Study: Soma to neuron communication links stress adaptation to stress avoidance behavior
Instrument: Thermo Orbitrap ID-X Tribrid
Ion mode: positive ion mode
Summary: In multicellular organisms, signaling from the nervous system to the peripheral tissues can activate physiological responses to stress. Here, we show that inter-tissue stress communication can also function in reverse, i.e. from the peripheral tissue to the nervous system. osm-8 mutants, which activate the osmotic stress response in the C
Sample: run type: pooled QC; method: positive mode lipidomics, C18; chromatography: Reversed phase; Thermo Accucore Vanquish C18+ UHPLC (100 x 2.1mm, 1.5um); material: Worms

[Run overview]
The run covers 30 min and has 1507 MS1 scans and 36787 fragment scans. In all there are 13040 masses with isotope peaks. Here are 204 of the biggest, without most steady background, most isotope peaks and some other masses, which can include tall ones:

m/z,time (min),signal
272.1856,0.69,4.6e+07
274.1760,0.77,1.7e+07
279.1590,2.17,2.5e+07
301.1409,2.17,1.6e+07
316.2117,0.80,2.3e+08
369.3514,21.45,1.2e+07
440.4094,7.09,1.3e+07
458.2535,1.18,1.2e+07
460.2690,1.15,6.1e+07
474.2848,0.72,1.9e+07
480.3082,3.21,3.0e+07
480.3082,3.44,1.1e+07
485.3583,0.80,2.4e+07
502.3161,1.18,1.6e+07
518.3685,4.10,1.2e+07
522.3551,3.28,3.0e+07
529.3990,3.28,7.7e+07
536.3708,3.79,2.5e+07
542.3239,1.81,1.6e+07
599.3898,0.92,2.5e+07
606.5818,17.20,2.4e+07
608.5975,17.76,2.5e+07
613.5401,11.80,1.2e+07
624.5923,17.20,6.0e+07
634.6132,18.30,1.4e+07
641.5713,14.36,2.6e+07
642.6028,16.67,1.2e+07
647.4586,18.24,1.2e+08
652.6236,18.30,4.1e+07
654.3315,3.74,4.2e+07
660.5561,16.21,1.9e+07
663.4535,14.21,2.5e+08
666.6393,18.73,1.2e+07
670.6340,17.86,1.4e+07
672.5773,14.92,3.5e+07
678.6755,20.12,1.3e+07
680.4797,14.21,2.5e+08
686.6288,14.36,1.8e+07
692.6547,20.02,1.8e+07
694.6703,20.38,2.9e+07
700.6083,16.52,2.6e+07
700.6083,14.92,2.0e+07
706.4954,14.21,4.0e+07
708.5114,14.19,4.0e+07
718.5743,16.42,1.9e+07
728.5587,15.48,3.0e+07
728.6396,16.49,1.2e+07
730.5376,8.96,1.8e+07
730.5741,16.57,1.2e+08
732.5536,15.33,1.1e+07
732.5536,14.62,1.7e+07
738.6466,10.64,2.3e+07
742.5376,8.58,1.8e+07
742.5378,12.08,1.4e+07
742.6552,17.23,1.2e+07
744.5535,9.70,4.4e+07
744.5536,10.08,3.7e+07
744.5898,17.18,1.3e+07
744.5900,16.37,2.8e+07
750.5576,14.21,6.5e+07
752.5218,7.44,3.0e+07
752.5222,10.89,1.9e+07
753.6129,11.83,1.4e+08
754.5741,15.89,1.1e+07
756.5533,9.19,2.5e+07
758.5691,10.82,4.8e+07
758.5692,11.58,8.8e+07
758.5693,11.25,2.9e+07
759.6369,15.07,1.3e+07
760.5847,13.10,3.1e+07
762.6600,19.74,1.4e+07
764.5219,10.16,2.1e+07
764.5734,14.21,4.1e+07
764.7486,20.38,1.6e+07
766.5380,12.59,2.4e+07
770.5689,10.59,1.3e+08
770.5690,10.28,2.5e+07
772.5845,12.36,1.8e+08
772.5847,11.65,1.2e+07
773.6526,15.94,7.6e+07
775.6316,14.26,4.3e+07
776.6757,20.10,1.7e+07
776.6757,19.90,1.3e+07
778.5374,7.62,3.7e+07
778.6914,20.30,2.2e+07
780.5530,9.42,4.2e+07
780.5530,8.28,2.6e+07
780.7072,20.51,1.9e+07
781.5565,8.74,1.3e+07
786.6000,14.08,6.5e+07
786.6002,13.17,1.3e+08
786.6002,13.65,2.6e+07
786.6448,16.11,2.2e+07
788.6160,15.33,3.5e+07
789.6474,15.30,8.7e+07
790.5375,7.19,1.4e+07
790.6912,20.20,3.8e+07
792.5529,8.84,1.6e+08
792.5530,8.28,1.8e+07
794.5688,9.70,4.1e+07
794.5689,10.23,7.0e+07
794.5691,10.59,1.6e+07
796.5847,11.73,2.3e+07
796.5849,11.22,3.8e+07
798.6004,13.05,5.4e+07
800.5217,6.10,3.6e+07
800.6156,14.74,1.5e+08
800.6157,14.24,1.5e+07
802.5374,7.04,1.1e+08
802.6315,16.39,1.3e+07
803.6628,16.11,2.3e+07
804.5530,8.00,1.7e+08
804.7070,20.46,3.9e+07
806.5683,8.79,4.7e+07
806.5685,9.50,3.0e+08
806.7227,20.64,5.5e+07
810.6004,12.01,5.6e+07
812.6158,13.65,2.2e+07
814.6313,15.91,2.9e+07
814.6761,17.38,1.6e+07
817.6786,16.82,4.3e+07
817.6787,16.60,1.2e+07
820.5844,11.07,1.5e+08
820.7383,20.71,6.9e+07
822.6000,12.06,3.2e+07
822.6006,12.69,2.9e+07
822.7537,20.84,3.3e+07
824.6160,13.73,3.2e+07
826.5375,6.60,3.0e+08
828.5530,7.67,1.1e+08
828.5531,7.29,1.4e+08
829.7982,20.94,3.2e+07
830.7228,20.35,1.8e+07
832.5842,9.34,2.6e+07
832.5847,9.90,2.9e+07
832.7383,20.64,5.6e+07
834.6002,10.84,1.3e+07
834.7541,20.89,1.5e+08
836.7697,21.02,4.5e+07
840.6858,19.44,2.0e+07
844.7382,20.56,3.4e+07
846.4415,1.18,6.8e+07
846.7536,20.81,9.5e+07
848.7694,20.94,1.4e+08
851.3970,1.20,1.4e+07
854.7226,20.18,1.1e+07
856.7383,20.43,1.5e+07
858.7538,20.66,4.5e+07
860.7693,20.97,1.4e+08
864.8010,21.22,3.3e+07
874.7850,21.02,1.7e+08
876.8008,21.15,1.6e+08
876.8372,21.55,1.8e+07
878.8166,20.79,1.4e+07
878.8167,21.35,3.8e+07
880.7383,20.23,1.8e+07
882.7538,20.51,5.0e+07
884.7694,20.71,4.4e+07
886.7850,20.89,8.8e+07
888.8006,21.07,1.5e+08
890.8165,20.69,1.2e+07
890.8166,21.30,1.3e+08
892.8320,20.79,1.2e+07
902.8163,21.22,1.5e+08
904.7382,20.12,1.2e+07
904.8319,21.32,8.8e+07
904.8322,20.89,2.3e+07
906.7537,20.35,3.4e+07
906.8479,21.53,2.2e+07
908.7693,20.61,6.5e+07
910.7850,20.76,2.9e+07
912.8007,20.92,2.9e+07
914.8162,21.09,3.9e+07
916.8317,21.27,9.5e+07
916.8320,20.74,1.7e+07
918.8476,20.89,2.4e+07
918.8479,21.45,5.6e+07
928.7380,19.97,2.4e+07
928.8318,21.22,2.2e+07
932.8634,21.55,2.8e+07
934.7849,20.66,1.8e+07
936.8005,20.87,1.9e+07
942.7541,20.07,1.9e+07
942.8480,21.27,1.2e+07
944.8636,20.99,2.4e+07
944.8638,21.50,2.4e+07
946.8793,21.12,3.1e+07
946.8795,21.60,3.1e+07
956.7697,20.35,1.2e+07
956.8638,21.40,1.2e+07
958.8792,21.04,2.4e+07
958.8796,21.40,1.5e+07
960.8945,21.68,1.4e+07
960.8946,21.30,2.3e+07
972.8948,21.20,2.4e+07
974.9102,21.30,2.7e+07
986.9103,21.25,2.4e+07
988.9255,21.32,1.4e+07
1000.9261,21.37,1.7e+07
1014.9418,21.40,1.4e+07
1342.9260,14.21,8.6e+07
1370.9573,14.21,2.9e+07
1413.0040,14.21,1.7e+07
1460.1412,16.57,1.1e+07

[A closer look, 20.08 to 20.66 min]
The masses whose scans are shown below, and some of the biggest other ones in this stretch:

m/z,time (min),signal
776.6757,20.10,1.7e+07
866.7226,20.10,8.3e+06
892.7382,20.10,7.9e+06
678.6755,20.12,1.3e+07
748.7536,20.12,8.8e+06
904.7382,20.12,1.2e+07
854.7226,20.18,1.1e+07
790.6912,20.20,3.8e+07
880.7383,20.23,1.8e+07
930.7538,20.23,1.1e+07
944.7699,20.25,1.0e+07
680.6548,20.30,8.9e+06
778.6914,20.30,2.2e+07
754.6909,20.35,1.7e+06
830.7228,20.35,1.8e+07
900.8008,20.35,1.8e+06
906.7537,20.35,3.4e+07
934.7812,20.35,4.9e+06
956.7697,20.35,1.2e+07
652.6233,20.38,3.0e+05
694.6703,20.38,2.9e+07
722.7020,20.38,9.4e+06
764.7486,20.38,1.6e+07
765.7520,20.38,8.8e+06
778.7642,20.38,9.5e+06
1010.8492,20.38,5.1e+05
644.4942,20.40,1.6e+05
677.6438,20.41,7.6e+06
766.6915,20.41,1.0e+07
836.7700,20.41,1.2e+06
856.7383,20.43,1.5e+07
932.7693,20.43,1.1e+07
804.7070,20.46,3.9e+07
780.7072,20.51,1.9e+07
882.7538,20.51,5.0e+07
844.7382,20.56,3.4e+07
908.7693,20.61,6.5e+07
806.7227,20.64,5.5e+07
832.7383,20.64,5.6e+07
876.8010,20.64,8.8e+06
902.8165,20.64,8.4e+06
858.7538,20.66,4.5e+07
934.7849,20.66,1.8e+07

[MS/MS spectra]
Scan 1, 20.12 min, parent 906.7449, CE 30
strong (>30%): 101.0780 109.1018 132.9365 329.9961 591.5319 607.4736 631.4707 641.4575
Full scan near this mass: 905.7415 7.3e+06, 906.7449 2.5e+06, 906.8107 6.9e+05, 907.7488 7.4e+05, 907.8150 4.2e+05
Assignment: Best ion formula, uncertain: C58H98NO6+. The selected precursor is its M+2 isotope peak.

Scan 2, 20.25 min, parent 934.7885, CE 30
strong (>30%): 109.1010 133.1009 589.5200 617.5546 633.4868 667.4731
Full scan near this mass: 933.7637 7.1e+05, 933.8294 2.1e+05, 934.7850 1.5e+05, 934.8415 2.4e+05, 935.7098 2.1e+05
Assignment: Best ion formula, uncertain: C60H104NO6+. A better scan would help confirm this. The spectrum may be mixed.

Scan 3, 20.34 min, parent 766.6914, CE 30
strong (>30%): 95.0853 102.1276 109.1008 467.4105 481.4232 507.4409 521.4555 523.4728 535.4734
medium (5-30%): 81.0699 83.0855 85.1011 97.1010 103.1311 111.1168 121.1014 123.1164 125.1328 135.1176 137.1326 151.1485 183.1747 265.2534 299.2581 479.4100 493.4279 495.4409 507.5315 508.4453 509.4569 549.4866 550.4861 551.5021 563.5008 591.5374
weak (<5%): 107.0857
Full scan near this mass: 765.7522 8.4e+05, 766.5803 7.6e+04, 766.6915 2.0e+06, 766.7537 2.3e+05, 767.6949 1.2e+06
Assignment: The ion is C47H92NO6+. Likely class: Glycerolipids.

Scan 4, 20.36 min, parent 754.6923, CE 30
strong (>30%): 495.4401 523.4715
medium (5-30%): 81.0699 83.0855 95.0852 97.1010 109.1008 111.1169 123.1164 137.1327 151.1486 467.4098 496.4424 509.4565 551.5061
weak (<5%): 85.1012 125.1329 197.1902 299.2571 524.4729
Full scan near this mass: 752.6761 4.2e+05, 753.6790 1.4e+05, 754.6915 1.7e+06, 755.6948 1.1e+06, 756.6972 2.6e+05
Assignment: Lipid: TG 43:0 (C46H88O6, [M+NH4]+).

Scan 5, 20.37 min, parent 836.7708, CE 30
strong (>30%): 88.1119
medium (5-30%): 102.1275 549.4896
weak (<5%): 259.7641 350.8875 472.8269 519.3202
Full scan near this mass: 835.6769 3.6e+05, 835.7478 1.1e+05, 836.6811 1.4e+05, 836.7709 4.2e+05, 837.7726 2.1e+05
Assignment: The ion is C52H102NO6+.

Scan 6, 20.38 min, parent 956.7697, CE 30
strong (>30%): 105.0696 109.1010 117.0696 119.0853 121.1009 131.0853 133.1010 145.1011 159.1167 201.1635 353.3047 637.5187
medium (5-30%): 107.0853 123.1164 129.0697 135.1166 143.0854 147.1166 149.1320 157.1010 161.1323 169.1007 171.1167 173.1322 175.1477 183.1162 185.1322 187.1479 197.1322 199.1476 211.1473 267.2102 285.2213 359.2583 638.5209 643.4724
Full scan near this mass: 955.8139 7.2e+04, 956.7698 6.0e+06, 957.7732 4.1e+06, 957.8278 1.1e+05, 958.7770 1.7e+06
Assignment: Level 3: TG 59:11 | C62H98O6 | [M+NH4]+.

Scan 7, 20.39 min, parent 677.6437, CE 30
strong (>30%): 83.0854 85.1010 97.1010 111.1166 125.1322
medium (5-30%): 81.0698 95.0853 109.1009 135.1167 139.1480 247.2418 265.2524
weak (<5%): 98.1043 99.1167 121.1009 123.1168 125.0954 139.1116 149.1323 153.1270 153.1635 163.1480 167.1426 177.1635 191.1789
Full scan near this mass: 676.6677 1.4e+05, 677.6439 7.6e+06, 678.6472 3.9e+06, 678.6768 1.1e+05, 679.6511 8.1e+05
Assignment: Best ion formula, uncertain: C44H85O4+.

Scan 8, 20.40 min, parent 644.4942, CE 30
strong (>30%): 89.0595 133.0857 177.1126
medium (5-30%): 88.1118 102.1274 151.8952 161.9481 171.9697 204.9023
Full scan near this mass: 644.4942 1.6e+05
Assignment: The ion is C32H70NO11+. Likely class: Organooxygen compounds.

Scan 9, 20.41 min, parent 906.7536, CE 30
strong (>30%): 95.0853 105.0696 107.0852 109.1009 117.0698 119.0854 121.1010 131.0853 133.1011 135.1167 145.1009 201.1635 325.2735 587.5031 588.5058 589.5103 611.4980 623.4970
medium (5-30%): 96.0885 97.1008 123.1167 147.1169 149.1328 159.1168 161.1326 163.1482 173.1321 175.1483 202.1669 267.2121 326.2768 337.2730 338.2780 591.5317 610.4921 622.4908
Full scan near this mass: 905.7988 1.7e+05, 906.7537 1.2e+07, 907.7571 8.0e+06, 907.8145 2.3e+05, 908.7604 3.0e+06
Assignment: The ion is C58H100NO6+. Likely class: Glycerolipids.

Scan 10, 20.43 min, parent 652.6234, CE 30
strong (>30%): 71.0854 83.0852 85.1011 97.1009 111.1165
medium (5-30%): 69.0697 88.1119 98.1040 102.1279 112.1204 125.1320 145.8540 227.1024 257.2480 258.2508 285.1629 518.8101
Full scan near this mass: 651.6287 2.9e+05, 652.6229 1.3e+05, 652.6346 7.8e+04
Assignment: The ion is best explained as C41H82NO4+.

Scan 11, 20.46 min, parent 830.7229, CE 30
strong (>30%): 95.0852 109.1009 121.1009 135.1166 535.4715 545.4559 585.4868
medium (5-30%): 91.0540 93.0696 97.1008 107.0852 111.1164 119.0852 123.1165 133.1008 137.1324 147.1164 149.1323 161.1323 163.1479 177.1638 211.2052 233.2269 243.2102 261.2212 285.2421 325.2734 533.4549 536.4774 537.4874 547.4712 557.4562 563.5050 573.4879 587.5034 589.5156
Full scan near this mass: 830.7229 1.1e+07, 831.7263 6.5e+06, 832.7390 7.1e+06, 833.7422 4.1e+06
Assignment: Lipid: TG 49:4 (C52H92O6, [M+NH4]+). Sum composition; the individual chains are not resolved.

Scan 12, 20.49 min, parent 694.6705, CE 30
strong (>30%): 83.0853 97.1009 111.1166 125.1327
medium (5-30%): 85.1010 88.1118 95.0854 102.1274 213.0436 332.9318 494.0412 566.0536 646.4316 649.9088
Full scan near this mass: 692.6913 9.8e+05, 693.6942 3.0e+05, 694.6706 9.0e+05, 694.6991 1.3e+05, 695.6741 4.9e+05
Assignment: The ion is C44H88NO4+.

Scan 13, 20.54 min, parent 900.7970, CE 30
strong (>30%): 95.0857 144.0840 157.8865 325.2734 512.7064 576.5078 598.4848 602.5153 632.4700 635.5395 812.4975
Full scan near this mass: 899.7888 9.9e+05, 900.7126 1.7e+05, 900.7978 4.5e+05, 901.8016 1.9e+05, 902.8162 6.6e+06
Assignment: Best ion formula, uncertain: C55H107NNaO6+. Another ion of the same compound would help confirm this.

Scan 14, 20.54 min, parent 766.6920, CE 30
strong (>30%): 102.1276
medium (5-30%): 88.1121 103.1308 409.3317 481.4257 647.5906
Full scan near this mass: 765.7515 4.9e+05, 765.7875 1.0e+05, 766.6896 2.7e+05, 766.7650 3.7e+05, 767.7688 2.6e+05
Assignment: Best ion formula, uncertain: C47H92NO6+. Likely class: Glycerolipids. The spectrum may be mixed.

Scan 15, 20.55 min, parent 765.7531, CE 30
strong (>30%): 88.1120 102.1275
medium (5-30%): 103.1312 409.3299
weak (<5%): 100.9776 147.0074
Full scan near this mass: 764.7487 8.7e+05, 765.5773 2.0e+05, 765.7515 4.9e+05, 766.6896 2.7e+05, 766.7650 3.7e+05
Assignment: Small ions: 102.1275 C6H16N+, 88.1120 C5H14N+.

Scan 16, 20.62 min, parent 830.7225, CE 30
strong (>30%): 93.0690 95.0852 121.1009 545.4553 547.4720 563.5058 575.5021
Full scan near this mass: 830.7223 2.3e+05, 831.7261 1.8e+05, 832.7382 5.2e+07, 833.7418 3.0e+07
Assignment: triacylglycerol; TG 49:4; C52H92O6; [M+NH4]+. Sum composition; the individual chains are not resolved.

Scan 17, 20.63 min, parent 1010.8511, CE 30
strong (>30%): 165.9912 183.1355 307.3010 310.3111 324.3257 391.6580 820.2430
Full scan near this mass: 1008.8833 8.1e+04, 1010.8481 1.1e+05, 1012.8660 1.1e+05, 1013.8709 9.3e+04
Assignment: Best ion formula, uncertain: C60H117NO8P+. A better scan would help confirm this.

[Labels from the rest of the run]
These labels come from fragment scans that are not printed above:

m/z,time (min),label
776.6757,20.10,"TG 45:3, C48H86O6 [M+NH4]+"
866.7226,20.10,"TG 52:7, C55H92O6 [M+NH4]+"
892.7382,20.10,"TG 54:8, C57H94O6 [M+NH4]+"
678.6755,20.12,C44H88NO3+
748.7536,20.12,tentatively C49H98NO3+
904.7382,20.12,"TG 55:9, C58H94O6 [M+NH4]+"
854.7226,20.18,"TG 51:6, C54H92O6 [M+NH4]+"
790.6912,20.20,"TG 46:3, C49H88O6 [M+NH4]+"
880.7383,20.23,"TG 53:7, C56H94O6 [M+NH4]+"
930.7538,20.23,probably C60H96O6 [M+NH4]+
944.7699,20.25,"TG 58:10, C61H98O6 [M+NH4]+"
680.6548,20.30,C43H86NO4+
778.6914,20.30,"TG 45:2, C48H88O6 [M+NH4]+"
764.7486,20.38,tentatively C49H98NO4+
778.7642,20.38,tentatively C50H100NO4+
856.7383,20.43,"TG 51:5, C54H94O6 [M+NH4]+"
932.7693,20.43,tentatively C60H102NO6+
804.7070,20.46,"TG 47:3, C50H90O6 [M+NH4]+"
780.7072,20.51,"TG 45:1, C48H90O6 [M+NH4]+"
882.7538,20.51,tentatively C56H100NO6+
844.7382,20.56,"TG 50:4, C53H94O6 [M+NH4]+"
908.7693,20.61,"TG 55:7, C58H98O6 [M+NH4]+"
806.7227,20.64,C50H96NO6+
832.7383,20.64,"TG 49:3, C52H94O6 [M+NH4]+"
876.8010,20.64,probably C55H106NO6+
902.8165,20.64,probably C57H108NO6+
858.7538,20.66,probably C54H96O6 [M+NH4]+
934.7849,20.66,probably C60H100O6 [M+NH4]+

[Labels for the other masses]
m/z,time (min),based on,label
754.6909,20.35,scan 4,"TG 43:0, C46H88O6 [M+NH4]+"
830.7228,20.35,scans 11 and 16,"TG 49:4, C52H92O6 [M+NH4]+"
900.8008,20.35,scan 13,tentatively C55H107NNaO6+
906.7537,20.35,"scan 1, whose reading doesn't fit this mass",not assigned
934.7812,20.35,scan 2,tentatively C60H104NO6+ (the spectrum may be mixed)
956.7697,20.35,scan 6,"TG 59:11, C62H98O6 [M+NH4]+"
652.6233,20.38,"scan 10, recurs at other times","C41H82NO4+ (perhaps background, or a peak's tail)"
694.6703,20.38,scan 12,C44H88NO4+
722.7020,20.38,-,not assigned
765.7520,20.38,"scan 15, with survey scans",probably an isotope peak of 764.7486
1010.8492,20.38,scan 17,tentatively C60H117NO8P+
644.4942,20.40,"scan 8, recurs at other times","C32H70NO11+ (perhaps background, or a peak's tail)"
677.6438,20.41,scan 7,tentatively C44H85O4+
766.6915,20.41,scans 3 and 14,C47H92NO6+
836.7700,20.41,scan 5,C52H102NO6+